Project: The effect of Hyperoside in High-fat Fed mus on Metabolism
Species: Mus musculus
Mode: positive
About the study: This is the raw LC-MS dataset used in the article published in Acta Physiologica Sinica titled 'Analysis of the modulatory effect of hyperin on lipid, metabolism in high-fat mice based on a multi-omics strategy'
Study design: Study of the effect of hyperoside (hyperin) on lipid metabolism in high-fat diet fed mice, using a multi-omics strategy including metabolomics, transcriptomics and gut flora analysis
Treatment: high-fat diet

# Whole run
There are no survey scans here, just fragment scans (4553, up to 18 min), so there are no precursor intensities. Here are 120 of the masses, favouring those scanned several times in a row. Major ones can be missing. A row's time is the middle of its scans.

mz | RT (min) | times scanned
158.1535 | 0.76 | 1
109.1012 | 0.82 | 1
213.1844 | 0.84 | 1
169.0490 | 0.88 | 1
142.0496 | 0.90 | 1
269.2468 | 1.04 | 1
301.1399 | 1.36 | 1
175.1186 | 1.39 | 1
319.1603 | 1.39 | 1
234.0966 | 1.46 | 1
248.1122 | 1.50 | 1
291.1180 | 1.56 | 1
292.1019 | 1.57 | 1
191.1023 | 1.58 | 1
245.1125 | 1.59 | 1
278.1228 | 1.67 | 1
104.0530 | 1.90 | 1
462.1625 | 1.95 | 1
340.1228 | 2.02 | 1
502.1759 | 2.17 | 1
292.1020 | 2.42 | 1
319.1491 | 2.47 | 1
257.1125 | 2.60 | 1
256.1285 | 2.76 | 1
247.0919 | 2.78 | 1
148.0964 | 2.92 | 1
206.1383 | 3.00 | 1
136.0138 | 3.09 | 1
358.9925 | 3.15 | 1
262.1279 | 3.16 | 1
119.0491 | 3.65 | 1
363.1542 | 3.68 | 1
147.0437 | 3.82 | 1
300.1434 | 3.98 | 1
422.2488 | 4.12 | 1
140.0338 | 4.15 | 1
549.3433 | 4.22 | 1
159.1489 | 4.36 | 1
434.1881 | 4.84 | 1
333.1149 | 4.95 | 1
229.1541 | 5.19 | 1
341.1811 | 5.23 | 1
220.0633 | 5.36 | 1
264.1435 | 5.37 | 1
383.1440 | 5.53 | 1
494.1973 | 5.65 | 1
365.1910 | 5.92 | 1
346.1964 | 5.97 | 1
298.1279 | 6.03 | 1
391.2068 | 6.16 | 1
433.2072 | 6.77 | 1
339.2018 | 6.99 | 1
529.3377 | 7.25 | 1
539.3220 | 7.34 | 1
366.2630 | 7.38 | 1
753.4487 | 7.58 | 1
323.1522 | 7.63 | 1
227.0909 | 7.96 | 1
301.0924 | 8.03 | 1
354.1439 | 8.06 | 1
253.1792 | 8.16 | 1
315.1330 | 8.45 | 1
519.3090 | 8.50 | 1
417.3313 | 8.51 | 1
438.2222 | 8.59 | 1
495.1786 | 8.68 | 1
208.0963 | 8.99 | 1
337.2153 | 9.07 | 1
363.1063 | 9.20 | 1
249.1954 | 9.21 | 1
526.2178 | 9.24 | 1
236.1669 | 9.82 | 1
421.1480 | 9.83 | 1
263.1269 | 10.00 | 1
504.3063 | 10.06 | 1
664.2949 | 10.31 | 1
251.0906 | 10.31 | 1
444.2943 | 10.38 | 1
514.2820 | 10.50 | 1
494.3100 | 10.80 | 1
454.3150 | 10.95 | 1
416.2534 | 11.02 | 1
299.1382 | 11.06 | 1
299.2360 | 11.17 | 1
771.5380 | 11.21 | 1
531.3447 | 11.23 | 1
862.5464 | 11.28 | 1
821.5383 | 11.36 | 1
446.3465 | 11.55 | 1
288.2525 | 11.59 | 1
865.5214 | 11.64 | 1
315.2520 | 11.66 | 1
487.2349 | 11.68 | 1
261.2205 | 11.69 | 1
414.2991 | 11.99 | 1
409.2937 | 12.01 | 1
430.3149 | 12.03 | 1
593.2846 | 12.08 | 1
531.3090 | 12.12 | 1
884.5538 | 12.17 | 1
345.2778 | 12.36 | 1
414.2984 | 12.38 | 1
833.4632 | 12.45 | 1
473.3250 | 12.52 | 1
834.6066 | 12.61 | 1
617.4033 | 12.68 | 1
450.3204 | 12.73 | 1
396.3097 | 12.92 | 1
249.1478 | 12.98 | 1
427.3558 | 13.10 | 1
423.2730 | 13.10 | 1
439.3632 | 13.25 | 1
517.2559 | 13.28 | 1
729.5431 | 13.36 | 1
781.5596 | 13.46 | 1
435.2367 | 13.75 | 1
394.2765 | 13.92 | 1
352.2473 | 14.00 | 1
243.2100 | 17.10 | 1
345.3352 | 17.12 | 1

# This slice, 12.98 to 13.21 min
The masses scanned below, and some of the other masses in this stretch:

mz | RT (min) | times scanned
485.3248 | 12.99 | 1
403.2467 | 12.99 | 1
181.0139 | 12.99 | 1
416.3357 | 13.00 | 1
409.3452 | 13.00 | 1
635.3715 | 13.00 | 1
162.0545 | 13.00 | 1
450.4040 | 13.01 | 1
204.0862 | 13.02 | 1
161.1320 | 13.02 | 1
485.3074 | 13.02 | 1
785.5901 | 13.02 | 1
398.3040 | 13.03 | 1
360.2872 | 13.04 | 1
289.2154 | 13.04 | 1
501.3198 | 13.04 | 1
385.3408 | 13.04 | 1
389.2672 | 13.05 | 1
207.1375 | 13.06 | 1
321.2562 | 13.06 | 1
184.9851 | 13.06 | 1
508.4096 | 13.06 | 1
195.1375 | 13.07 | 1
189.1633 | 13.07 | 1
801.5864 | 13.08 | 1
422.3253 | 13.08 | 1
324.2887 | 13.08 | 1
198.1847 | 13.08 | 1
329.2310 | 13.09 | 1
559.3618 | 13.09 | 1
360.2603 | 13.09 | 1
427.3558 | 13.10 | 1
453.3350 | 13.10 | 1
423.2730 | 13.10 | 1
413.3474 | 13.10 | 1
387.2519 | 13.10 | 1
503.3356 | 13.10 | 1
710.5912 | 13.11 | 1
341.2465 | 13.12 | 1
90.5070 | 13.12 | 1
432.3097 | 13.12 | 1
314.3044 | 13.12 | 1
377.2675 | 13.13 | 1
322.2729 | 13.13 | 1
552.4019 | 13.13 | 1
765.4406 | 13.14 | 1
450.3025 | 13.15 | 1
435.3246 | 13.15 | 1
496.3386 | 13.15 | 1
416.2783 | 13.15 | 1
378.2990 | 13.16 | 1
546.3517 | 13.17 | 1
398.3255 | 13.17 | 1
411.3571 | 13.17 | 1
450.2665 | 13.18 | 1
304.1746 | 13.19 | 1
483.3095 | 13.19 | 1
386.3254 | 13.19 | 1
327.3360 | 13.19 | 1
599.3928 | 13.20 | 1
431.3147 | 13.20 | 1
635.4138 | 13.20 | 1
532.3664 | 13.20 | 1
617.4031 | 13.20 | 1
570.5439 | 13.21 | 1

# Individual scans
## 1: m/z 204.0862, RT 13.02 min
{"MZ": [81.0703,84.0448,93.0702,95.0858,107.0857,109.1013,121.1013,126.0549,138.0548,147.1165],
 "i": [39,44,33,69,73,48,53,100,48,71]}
The ion is C8H14NO5+.

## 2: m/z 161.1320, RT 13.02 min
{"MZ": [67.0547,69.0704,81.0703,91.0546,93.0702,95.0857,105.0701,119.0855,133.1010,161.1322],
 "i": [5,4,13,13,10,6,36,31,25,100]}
The ion is C12H17+.
Peak formulas, by exact mass:
  67.0547 C5H7+ loss of C7H10
  69.0704 C5H9+ loss of C7H8
  81.0703 C6H9+ loss of C6H8
  91.0546 C7H7+ loss of C5H10
  93.0702 C7H9+ loss of C5H8
  95.0857 C7H11+ loss of C5H6
  105.0701 C8H9+ loss of C4H8
  119.0855 C9H11+ loss of C3H6
  133.1010 C10H13+ loss of C2H4
  161.1322 precursor

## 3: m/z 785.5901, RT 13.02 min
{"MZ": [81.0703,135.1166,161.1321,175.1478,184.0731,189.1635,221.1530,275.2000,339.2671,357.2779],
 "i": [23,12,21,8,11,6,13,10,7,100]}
The ion is C48H81O8+.
Peak formulas, by exact mass:
  81.0703 C6H9+
  135.1166 C10H15+
  161.1321 C12H17+
  175.1478 C13H19+
  189.1635 C14H21+
  221.1530 C14H21O2+
  275.2000 C18H27O2+
  339.2671 C24H35O+
  357.2779 C24H37O2+

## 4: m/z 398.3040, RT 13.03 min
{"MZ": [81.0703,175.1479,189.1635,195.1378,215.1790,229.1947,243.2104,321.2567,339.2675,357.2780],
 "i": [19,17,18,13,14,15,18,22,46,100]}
Ion formula probably C26H40NO2+.
Peak formulas, by exact mass:
  81.0703 C6H9+
  175.1479 C13H19+
  189.1635 C14H21+
  195.1378 C12H19O2+
  215.1790 C16H23+
  229.1947 C17H25+
  243.2104 C18H27+
  321.2567 C24H33+ loss of C2H7NO2
  339.2675 C24H35O+ loss of C2H5NO
  357.2780 C24H37O2+ loss of C2H3N

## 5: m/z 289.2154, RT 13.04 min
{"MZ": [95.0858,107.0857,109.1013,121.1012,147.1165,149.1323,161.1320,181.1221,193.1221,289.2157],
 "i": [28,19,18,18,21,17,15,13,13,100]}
The ion is C19H29O2+.
Peak formulas, by exact mass:
  95.0858 C7H11+
  107.0857 C8H11+
  109.1013 C8H13+
  121.1012 C9H13+
  147.1165 C11H15+
  149.1323 C11H17+
  161.1320 C12H17+
  181.1221 C11H17O2+
  193.1221 C12H17O2+ loss of C7H12
  289.2157 precursor

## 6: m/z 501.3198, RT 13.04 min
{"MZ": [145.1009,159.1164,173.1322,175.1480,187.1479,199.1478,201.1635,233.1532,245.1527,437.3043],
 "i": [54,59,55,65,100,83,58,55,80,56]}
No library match. Formula: undetermined. Neutral losses: CH2O2 + H2O to 437.3043. Small ions: 173.1322 C13H17+, 159.1164 C12H15+, 145.1009 C11H13+.

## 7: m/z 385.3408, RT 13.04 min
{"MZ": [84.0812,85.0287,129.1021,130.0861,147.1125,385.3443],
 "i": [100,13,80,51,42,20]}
[M+H]+, C22H44N2O3, CCCCCCCCCCCCCCCC(=O)NC(CCCCN)C(=O)O, Lys-C16:0 [level 2] The isomer CCCCCCCCCCCCCCCC(=O)NCCCCC(N)C(=O)O fits about as well.
Peak formulas, by exact mass:
  84.0812 C5H10N+
  129.1021 C6H13N2O+
  130.0861 C6H12NO2+
  147.1125 C6H15N2O2+
  385.3443 precursor

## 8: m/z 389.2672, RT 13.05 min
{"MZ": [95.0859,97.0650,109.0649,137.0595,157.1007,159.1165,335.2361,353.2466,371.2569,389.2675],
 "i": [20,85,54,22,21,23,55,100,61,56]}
Likely 7alpha-hydroxy-3-oxochol-4-en-24-oate, CC(CCC(=O)O)C1CCC2C3C(O)CC4=CC(=O)CCC4(C)C3CCC12C or a close isomer (C24H36O4, [M+H]+).
Peak formulas, by exact mass:
  95.0859 C7H11+
  97.0650 C6H9O+
  109.0649 C7H9O+
  137.0595 C8H9O2+
  157.1007 C12H13+
  159.1165 C12H15+
  335.2361 C24H31O+ loss of 3 H2O
  353.2466 C24H33O2+ loss of 2 H2O
  371.2569 C24H35O3+ loss of H2O
  389.2675 precursor
Structure candidates for C24H36O4 [M+H]+, most likely first:
  7alpha-hydroxy-3-oxochol-4-en-24-oate, CC(CCC(=O)O)C1CCC2C3C(O)CC4=CC(=O)CCC4(C)C3CCC12C: 0.43
  6beta-Hydroxy-3-oxochol-4-en-24-oic Acid, CC(CCC(=O)O)C1CCC2C3CC(O)C4=CC(=O)CCC4(C)C3CCC12C: 0.05
  CC(CCC(=O)O)C1CCC2C3CCC4=CC(=O)CCC4(C)C3(O)CCC12C: 0.04
  something else: 0.48

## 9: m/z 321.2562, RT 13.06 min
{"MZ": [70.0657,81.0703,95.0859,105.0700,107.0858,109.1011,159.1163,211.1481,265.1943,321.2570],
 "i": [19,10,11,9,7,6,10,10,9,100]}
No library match. Formula: undetermined. Neutral losses: C4H8 to 265.1943. Small ions: 159.1163 C12H15+, 109.1011 C8H13+, 107.0858 C8H11+, 105.0700 C8H9+, 95.0859 C7H11+, 81.0703 C6H9+.

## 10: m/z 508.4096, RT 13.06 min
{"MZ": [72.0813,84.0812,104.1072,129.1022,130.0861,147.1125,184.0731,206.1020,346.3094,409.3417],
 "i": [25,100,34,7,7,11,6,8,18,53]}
Likely formula C29H53N3O4 ([M+H]+, ion C29H54N3O4+).
Peak formulas, by exact mass:
  72.0813 C4H10N+
  84.0812 C5H10N+
  104.1072 C5H14NO+
  129.1022 C6H13N2O+
  130.0861 C6H12NO2+
  147.1125 C6H15N2O2+
  346.3094 C23H40NO+
  409.3417 C24H45N2O3+ loss of C5H9NO
Structure candidates for C29H53N3O4 [M+H]+, most likely first:
  CCCCCC=CCC=CCCCCCCCC(=O)NC(CCCCN)C(=O)NC(C(=O)O)C(C)C (in silico): 0.07
  CCCCCC=CCC=CCCCCCCCC(=O)NC(C(=O)NC(CCCCN)C(=O)O)C(C)C (in silico): 0.03
  CCCCCC=CCC=CCCCCCCCC(=O)NCCCCC(NC(=O)C(N)C(C)C)C(=O)O (in silico): 0.03
  something else: 0.87

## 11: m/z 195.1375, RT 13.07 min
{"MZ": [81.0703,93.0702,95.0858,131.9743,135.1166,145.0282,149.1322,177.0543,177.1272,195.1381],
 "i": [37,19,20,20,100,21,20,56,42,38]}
Likely formula C12H18O2 ([M+H]+, ion C12H19O2+).
Peak formulas, by exact mass:
  81.0703 C6H9+
  93.0702 C7H9+
  95.0858 C7H11+
  135.1166 C10H15+ loss of C2H4O2
  149.1322 C11H17+ loss of CH2O2
  177.1272 C12H17O+ loss of H2O
  195.1381 precursor

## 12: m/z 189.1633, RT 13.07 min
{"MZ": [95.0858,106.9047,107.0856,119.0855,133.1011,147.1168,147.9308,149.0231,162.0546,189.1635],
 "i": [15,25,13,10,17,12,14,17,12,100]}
Ion formula probably C14H21+. The call may need more than this one scan.
Peak formulas, by exact mass:
  95.0858 C7H11+ loss of C7H10
  107.0856 C8H11+ loss of C6H10
  119.0855 C9H11+ loss of C5H10
  133.1011 C10H13+ loss of C4H8
  147.1168 C11H15+ loss of C3H6
  189.1635 precursor

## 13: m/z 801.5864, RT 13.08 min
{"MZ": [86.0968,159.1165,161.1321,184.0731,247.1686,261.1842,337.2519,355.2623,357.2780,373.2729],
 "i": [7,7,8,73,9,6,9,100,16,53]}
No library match. Formula: undetermined. Small ions: 161.1321 C12H17+, 159.1165 C12H15+, 86.0968 C5H12N+.

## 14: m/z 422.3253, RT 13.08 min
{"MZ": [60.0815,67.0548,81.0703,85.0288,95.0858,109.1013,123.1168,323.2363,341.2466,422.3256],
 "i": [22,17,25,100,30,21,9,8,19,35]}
Lipid: CAR 18:3 (C25H43NO4, [M+H]+). The chain is known only by its carbons and double bonds.
Peak formulas, by exact mass:
  60.0815 C3H10N+
  67.0548 C5H7+
  81.0703 C6H9+
  85.0288 C4H5O2+
  95.0858 C7H11+
  109.1013 C8H13+
  123.1168 C9H15+
  323.2363 C23H31O+
  341.2466 C23H33O2+
  422.3256 precursor

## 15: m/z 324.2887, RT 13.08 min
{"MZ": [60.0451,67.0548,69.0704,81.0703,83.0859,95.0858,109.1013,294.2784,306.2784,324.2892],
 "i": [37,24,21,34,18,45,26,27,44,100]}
The ion is C20H38NO2+.
Peak formulas, by exact mass:
  60.0451 C2H6NO+
  67.0548 C5H7+
  69.0704 C5H9+
  81.0703 C6H9+
  83.0859 C6H11+
  95.0858 C7H11+
  109.1013 C8H13+
  294.2784 C19H36NO+ loss of CH2O
  306.2784 C20H36NO+ loss of H2O
  324.2892 precursor
Structure candidates for C20H37NO2 [M+H]+, most likely first:
  2-amino-1-hydroxyicosa-11,14-dien-3-one, CCCCCC=CCC=CCCCCCCCC(=O)C(N)CO: 0.18
  something else: 0.82

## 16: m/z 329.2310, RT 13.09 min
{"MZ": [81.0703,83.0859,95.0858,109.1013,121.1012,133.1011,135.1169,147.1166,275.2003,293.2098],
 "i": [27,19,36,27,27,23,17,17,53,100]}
The ion is C18H33O5+.
Peak formulas, by exact mass:
  81.0703 C6H9+
  83.0859 C6H11+
  95.0858 C7H11+
  109.1013 C8H13+
  121.1012 C9H13+
  133.1011 C10H13+
  135.1169 C10H15+
  147.1166 C11H15+
  275.2003 C18H27O2+ loss of 3 H2O

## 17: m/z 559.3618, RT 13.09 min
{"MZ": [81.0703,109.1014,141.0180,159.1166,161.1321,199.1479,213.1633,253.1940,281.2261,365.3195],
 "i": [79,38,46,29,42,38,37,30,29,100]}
The ion is C33H51O7+.
Peak formulas, by exact mass:
  81.0703 C6H9+
  109.1014 C8H13+
  141.0180 C6H5O4+
  159.1166 C12H15+
  161.1321 C12H17+
  199.1479 C15H19+
  213.1633 C16H21+
  253.1940 C19H25+
  281.2261 C21H29+
  365.3195 C27H41+

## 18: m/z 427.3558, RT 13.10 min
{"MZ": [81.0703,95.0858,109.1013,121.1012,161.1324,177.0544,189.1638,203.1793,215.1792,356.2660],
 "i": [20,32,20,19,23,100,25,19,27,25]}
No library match. Formula: undetermined. Small ions: 161.1324 C12H17+, 121.1012 C9H13+, 109.1013 C8H13+, 95.0858 C7H11+, 81.0703 C6H9+.

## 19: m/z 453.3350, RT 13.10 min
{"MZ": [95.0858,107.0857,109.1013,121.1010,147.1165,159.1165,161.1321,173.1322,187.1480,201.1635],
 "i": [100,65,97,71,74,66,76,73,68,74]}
The ion is C30H45O3+. Class: Prenol lipids.
Peak formulas, by exact mass:
  95.0858 C7H11+
  107.0857 C8H11+
  109.1013 C8H13+
  121.1010 C9H13+
  147.1165 C11H15+
  159.1165 C12H15+
  161.1321 C12H17+
  173.1322 C13H17+
  187.1480 C14H19+
  201.1635 C15H21+

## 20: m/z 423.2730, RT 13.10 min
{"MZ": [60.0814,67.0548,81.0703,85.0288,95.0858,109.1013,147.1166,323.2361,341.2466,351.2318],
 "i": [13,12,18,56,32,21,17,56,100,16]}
Likely formula C24H38O6 ([M+H]+, ion C24H39O6+).
Peak formulas, by exact mass:
  67.0548 C5H7+
  81.0703 C6H9+
  85.0288 C4H5O2+
  95.0858 C7H11+
  109.1013 C8H13+
  147.1166 C11H15+
  323.2361 C23H31O+
  341.2466 C23H33O2+
  351.2318 C24H31O2+
Structure candidates for C24H38O6 [M+H]+, most likely first:
  CC(CCC(=O)O)C1CCC2C(C(=O)O)C(C3(C)CCCCC3C(=O)O)CCC12C: 0.18
  CC(CCC(=O)O)C1CCC(C2CCC3CCCCC3(C)C2C(=O)O)C1(C)C(=O)O: 0.08
  something else: 0.74

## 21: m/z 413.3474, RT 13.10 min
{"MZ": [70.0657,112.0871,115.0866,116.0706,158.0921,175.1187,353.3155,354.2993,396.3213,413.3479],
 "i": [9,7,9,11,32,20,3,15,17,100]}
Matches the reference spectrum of C16:0 N-Acyl Arginine. Formula C22H44N4O3, ion [M+H]+, structure CCCCCCCCCCCCCCCC(=O)NC(CCCNC(=N)N)C(=O)O. Chain, branch and double-bond positions are not determined.
Peak formulas, by exact mass:
  70.0657 C4H8N+
  112.0871 C5H10N3+
  115.0866 C5H11N2O+
  116.0706 C5H10NO2+
  158.0921 C6H12N3O2+
  175.1187 C6H15N4O2+
  353.3155 C21H41N2O2+ loss of CH4N2O
  354.2993 C21H40NO3+ loss of CH5N3
  396.3213 C22H42N3O3+ loss of NH3
  413.3479 precursor

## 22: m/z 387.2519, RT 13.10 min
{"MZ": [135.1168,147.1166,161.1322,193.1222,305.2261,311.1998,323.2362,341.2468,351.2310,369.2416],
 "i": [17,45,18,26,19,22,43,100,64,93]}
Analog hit: Dehydrocholic acid | CC(CCC(=O)O)C1CCC2C3C(=O)CC4CC(=O)CCC4(C)C3CC(=O)C12C | [M+H-H2O]+ | delta +2.0157 | +H2. Ion formula C24H35O4+. Treat the relationship as a lead only.
Peak formulas, by exact mass:
  147.1166 C11H15+
  161.1322 C12H17+
  305.2261 C23H29+
  311.1998 C21H27O2+ loss of C3H8O2
  323.2362 C23H31O+ loss of CH2O2 + H2O
  341.2468 C23H33O2+ loss of CH2O2
  351.2310 C24H31O2+ loss of 2 H2O
  369.2416 C24H33O3+ loss of H2O

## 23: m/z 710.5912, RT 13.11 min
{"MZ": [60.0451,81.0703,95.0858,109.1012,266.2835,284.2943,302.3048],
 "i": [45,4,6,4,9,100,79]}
Ion formula probably C42H80NO7+.
Peak formulas, by exact mass:
  60.0451 C2H6NO+
  81.0703 C6H9+
  95.0858 C7H11+
  109.1012 C8H13+
  266.2835 C18H36N+
  284.2943 C18H38NO+
  302.3048 C18H40NO2+

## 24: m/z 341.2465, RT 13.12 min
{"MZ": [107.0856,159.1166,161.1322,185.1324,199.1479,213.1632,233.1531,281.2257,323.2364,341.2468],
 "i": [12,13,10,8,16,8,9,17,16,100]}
The ion is C23H33O2+. Class: Steroids and steroid derivatives.
Peak formulas, by exact mass:
  107.0856 C8H11+
  159.1166 C12H15+
  161.1322 C12H17+
  185.1324 C14H17+
  199.1479 C15H19+
  213.1632 C16H21+
  233.1531 C15H21O2+
  281.2257 C21H29+ loss of C2H4O2
  323.2364 C23H31O+ loss of H2O
  341.2468 precursor

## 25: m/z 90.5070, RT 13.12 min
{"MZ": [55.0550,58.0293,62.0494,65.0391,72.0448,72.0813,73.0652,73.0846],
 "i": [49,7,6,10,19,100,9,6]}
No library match. Formula: undetermined.

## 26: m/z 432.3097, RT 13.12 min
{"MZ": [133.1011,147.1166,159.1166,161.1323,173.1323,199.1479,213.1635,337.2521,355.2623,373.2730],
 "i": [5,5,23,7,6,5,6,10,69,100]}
The ion is best explained as C26H42NO4+.
Peak formulas, by exact mass:
  133.1011 C10H13+
  147.1166 C11H15+
  159.1166 C12H15+
  161.1323 C12H17+
  173.1323 C13H17+
  199.1479 C15H19+
  213.1635 C16H21+
  337.2521 C24H33O+
  355.2623 C24H35O2+ loss of C2H7NO2
  373.2730 C24H37O3+ loss of C2H5NO

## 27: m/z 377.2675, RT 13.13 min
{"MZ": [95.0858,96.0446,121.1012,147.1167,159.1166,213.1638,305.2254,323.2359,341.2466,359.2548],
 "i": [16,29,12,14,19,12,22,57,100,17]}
Tentatively Norcholic acid, CC(CC(=O)O)C1CCC2C3C(O)CC4CC(O)CCC4(C)C3CC(O)C12C or a related isomer (C23H38O5, [M+H-H2O]+).
Peak formulas, by exact mass:
  95.0858 C7H11+
  121.1012 C9H13+
  147.1167 C11H15+
  159.1166 C12H15+
  213.1638 C16H21+
  305.2254 C23H29+
  323.2359 C23H31O+ loss of 3 H2O
  341.2466 C23H33O2+ loss of 2 H2O
Structure candidates, most likely first:
  Norcholic acid, CC(CC(=O)O)C1CCC2C3C(O)CC4CC(O)CCC4(C)C3CC(O)C12C as [M+H-H2O]+: 0.28
  Noravicholic acid, CC(CC(=O)O)C1C(O)CC2C3C(O)CC4CC(O)CCC4(C)C3CCC21C as [M+H-H2O]+: 0.06
  CC(CC(=O)O)C1CCC2C3C=CC4CC(O)CCC4(C)C3CC(O)C12C as [M+H]+: 0.05
  Norhyocholic acid, CC(CC(=O)O)C1CCC2C3C(O)C(O)C4CC(O)CCC4(C)C3CCC12C as [M+H-H2O]+: 0.03
  something else: 0.58

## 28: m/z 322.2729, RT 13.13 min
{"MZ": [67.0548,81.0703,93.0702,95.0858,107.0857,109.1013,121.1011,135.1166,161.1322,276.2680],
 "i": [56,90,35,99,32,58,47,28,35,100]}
Likely formula C20H35NO2 ([M+H]+, ion C20H36NO2+).
Peak formulas, by exact mass:
  67.0548 C5H7+
  81.0703 C6H9+
  93.0702 C7H9+
  95.0858 C7H11+
  107.0857 C8H11+
  109.1013 C8H13+
  121.1011 C9H13+
  135.1166 C10H15+
  161.1322 C12H17+
  276.2680 C19H34N+ loss of CH2O2
Structure candidates for C20H35NO2 [M+H]+, most likely first:
  CCCCCC=CCC=CCC=CCCCCCC(N)C(=O)O (in silico): 0.07
  CCCCCCC=CC1CCCC1CC=CCCC(N)C(=O)O: 0.05
  something else: 0.88

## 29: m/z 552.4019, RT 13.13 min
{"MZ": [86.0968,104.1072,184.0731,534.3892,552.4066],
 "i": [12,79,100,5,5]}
Lipid: LPC 20:0 (C28H58NO7P, [M+H]+).
Peak formulas, by exact mass:
  86.0968 C5H12N+
  104.1072 C5H14NO+
  184.0731 C5H15NO4P+
  552.4066 precursor

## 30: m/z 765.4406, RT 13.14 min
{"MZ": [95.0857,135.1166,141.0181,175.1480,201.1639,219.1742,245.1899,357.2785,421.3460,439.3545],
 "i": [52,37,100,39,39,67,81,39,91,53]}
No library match. Formula: undetermined. Small ions: 141.0181 C6H5O4+, 135.1166 C10H15+, 95.0857 C7H11+.

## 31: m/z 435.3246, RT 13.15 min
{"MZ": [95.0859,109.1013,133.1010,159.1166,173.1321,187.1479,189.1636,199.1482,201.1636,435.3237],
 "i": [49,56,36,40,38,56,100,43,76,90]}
The ion is C30H43O2+.
Peak formulas, by exact mass:
  95.0859 C7H11+
  109.1013 C8H13+
  133.1010 C10H13+
  159.1166 C12H15+
  173.1321 C13H17+
  187.1479 C14H19+
  189.1636 C14H21+
  199.1482 C15H19+
  201.1636 C15H21+
  435.3237 precursor

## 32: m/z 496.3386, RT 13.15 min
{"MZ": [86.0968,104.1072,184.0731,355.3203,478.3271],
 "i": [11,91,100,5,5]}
LPC 16:0, C24H50NO7P, [M+H]+; lysophosphatidylcholine by its class-specific fragments.
Peak formulas, by exact mass:
  86.0968 C5H12N+
  104.1072 C5H14NO+
  184.0731 C5H15NO4P+
  355.3203 C22H43O3+

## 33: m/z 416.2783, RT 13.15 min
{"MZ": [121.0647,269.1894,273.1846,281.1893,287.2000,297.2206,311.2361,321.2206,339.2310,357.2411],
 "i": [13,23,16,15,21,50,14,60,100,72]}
The ion is C25H38NO4+.
Peak formulas, by exact mass:
  121.0647 C8H9O+
  269.1894 C19H25O+
  273.1846 C18H25O2+
  281.1893 C20H25O+
  287.2000 C19H27O2+
  297.2206 C21H29O+
  311.2361 C22H31O+
  321.2206 C23H29O+
  339.2310 C23H31O2+ loss of C2H7NO2
  357.2411 C23H33O3+ loss of C2H5NO

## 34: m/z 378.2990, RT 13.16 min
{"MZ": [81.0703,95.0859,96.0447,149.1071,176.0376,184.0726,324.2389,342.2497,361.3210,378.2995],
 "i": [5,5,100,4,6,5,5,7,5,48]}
The ion is C23H40NO3+.
Peak formulas, by exact mass:
  81.0703 C6H9+
  95.0859 C7H11+
  96.0447 C5H6NO+
  378.2995 precursor

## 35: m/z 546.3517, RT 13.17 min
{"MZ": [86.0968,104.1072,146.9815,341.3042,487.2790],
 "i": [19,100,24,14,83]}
C26H54NO7P, seen as [M+Na]+: LPC 18:0.
Peak formulas, by exact mass:
  86.0968 C5H12N+
  104.1072 C5H14NO+
  146.9815 C2H5NaO4P+
  341.3042 C21H41O3+
  487.2790 C23H45NaO7P+ loss of C3H9N

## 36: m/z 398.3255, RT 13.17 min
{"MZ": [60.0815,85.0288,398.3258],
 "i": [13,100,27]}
The ion is C23H44NO4+.
Peak formulas, by exact mass:
  60.0815 C3H10N+
  85.0288 C4H5O2+
  398.3258 precursor

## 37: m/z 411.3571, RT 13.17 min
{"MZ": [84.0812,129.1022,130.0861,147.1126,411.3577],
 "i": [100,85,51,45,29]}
Likely formula C24H46N2O3 ([M+H]+, ion C24H47N2O3+). Class: Carboxylic acids and derivatives.
Peak formulas, by exact mass:
  84.0812 C5H10N+
  129.1022 C6H13N2O+
  130.0861 C6H12NO2+
  147.1126 C6H15N2O2+
  411.3577 precursor

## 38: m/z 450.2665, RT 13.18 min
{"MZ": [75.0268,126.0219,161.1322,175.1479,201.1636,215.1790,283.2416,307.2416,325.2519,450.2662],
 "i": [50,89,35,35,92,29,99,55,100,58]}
C25H43NO6S, [M+H-2H2O]+, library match (level 2). SMILES CC(CC(=O)NCCS(=O)(=O)O)C1CCC2C3C(O)CC4CC(O)CCC4(C)C3CCC12C.
Peak formulas, by exact mass:
  126.0219 C2H8NO3S+
  161.1322 C12H17+
  175.1479 C13H19+
  201.1636 C15H21+
  215.1790 C16H23+
  283.2416 C21H31+
  307.2416 C23H31+
  325.2519 C23H33O+
  450.2662 precursor

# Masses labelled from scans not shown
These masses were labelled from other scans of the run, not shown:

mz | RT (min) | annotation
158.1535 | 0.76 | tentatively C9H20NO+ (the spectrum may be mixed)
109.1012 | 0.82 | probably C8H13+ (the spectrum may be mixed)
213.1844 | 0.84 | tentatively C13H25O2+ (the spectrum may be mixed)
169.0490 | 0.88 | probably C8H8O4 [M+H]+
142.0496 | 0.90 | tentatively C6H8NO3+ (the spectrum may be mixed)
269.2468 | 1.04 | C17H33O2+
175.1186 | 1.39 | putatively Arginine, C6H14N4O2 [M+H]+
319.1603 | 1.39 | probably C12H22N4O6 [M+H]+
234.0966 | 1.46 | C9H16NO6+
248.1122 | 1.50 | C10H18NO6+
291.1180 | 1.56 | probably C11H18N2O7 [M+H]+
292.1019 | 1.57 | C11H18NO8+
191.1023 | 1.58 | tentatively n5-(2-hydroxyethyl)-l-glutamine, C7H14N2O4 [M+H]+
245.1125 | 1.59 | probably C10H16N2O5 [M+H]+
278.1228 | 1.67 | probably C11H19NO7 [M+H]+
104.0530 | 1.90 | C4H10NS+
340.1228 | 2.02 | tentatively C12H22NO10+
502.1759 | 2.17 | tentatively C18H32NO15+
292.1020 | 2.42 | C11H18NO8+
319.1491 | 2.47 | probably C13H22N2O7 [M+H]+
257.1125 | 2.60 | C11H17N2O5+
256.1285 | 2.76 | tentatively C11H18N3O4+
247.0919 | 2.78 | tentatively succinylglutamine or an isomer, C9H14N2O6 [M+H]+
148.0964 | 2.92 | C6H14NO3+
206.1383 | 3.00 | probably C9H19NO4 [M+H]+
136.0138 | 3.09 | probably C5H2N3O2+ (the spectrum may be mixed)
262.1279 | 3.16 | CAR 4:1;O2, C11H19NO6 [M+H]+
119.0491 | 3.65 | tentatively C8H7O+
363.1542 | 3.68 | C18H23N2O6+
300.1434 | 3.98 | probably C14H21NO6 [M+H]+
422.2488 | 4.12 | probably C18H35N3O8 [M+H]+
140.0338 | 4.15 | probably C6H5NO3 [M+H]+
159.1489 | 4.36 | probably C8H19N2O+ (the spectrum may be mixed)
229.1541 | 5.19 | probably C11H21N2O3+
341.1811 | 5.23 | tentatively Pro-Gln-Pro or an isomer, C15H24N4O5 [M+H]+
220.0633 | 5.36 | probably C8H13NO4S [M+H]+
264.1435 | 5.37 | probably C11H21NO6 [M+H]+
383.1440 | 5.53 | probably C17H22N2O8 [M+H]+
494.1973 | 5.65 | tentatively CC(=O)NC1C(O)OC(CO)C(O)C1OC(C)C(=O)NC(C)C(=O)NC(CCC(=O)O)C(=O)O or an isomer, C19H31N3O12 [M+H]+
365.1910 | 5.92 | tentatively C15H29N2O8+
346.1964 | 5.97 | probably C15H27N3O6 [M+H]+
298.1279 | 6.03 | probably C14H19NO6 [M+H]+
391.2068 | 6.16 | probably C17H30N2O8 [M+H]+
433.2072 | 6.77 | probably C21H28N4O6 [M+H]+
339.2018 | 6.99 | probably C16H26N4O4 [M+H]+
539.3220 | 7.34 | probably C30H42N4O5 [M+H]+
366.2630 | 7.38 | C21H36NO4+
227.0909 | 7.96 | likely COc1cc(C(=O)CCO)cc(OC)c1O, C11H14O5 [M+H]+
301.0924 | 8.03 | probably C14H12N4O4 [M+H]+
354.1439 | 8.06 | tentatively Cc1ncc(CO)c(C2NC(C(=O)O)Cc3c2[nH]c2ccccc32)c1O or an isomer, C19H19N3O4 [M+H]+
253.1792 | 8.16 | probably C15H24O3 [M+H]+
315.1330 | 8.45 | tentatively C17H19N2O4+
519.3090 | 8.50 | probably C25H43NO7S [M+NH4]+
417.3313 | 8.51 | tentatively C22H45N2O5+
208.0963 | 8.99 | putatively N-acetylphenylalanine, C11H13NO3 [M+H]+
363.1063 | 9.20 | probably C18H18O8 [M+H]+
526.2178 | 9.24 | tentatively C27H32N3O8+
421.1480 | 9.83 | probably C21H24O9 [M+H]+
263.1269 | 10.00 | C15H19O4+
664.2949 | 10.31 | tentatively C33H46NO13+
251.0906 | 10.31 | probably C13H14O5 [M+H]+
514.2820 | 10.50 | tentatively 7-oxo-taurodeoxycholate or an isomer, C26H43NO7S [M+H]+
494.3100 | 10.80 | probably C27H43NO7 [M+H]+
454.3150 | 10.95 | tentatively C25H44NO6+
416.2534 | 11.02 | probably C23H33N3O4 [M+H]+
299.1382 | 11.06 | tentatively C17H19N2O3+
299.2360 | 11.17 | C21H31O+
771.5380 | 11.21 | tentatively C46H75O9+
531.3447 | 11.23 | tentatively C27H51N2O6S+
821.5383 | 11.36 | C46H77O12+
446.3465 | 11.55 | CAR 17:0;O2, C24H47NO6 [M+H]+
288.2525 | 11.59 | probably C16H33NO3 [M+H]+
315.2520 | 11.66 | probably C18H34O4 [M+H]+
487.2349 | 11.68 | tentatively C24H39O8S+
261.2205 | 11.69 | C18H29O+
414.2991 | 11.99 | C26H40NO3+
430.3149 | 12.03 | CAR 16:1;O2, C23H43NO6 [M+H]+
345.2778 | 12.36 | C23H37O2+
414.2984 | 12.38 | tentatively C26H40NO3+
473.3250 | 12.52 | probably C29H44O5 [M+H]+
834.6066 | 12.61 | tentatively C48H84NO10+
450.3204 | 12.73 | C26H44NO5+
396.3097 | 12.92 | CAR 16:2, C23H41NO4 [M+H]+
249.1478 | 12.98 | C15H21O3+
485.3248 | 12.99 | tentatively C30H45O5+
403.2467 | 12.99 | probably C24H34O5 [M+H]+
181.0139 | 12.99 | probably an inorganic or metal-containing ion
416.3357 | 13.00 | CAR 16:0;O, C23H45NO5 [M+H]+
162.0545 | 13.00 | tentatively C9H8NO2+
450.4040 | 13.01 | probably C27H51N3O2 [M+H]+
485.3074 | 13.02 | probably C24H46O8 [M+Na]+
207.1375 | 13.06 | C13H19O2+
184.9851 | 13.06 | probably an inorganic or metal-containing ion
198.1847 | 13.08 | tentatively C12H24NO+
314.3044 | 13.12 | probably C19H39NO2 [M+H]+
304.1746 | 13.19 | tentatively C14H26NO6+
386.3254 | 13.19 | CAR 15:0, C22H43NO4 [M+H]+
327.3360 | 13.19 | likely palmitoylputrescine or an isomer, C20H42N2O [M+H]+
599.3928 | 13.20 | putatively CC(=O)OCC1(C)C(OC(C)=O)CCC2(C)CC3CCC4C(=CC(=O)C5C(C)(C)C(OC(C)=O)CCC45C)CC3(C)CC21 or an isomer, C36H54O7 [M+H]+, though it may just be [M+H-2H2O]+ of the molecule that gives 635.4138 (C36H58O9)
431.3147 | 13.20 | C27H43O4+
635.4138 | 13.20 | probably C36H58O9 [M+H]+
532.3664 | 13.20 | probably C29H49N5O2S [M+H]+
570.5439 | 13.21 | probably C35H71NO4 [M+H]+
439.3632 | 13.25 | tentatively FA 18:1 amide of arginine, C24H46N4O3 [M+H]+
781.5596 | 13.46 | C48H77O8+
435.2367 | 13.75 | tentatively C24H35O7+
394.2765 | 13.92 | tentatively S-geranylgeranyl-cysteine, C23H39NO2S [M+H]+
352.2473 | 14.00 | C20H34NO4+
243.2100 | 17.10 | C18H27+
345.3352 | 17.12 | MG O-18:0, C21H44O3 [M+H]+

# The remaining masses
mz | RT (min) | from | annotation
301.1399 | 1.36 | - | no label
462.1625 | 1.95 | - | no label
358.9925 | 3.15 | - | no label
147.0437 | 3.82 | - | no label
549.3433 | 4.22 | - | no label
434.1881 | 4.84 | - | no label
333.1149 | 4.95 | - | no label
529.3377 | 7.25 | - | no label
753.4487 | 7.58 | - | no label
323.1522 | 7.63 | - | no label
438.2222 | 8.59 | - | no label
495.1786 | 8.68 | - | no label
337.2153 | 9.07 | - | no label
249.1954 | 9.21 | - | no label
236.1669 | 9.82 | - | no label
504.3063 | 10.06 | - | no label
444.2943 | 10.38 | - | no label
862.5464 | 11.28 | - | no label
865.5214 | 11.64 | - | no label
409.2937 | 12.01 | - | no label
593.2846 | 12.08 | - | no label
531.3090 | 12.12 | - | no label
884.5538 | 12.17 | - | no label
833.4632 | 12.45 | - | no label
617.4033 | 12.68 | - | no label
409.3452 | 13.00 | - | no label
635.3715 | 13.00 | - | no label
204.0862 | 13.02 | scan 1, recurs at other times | probably C8H14NO5+ (perhaps background, or a peak's tail)
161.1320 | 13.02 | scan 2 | C12H17+
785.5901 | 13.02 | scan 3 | C48H81O8+
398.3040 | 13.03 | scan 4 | tentatively C26H40NO2+
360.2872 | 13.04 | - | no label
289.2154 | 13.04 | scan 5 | C19H29O2+
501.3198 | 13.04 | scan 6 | no label
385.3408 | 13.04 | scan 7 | putatively Lys-C16:0 or an isomer, C22H44N2O3 [M+H]+
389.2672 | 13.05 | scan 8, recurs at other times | likely 7alpha-hydroxy-3-oxochol-4-en-24-oate or an isomer, C24H36O4 [M+H]+ (perhaps background, or a peak's tail)
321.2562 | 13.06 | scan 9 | no label
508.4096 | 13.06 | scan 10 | probably C29H53N3O4 [M+H]+
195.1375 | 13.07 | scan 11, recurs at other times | probably C12H18O2 [M+H]+ (perhaps background, or a peak's tail)
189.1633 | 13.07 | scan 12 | tentatively C14H21+
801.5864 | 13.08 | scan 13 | no label
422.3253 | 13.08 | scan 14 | CAR 18:3, C25H43NO4 [M+H]+
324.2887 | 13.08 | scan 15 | C20H38NO2+
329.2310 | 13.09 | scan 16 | C18H33O5+
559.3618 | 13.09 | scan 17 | C33H51O7+
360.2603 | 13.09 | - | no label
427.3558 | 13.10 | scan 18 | no label
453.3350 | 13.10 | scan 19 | C30H45O3+
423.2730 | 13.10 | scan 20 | probably C24H38O6 [M+H]+
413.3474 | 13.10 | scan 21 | putatively C16:0 N-Acyl Arginine or an isomer, C22H44N4O3 [M+H]+
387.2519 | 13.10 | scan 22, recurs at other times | C24H35O4+ (perhaps background, or a peak's tail)
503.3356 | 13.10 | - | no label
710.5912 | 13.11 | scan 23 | tentatively C42H80NO7+
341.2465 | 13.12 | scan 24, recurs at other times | C23H33O2+ (perhaps background, or a peak's tail)
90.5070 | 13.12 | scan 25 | no label
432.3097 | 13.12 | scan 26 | C26H42NO4+
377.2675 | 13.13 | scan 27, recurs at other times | tentatively Norcholic acid or an isomer, C23H38O5 [M+H-H2O]+ (perhaps background, or a peak's tail)
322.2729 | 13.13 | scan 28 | probably C20H35NO2 [M+H]+
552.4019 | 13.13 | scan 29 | LPC 20:0, C28H58NO7P [M+H]+
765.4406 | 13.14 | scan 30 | no label
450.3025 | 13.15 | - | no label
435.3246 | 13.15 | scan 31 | C30H43O2+
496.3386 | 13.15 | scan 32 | LPC 16:0, C24H50NO7P [M+H]+
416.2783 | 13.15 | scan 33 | C25H38NO4+
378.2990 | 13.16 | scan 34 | C23H40NO3+
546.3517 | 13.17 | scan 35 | putatively LPC 18:0, C26H54NO7P [M+Na]+
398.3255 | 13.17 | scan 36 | C23H44NO4+
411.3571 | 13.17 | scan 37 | probably C24H46N2O3 [M+H]+
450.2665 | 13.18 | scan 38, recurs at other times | putatively CC(CC(=O)NCCS(=O)(=O)O)C1CCC2C3C(O)CC4CC(O)CCC4(C)C3CCC12C, C25H43NO6S [M+H-2H2O]+ (perhaps background, or a peak's tail)
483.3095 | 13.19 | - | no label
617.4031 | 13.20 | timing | probably [M+H-H2O]+ of the molecule that gives 635.4138 (C36H58O9)
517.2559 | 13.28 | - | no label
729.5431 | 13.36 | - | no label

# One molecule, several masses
- At 13.20 min, 2 masses probably come from one molecule, C36H58O9: 635.4138 [M+H]+ and 617.4031 [M+H-H2O]+.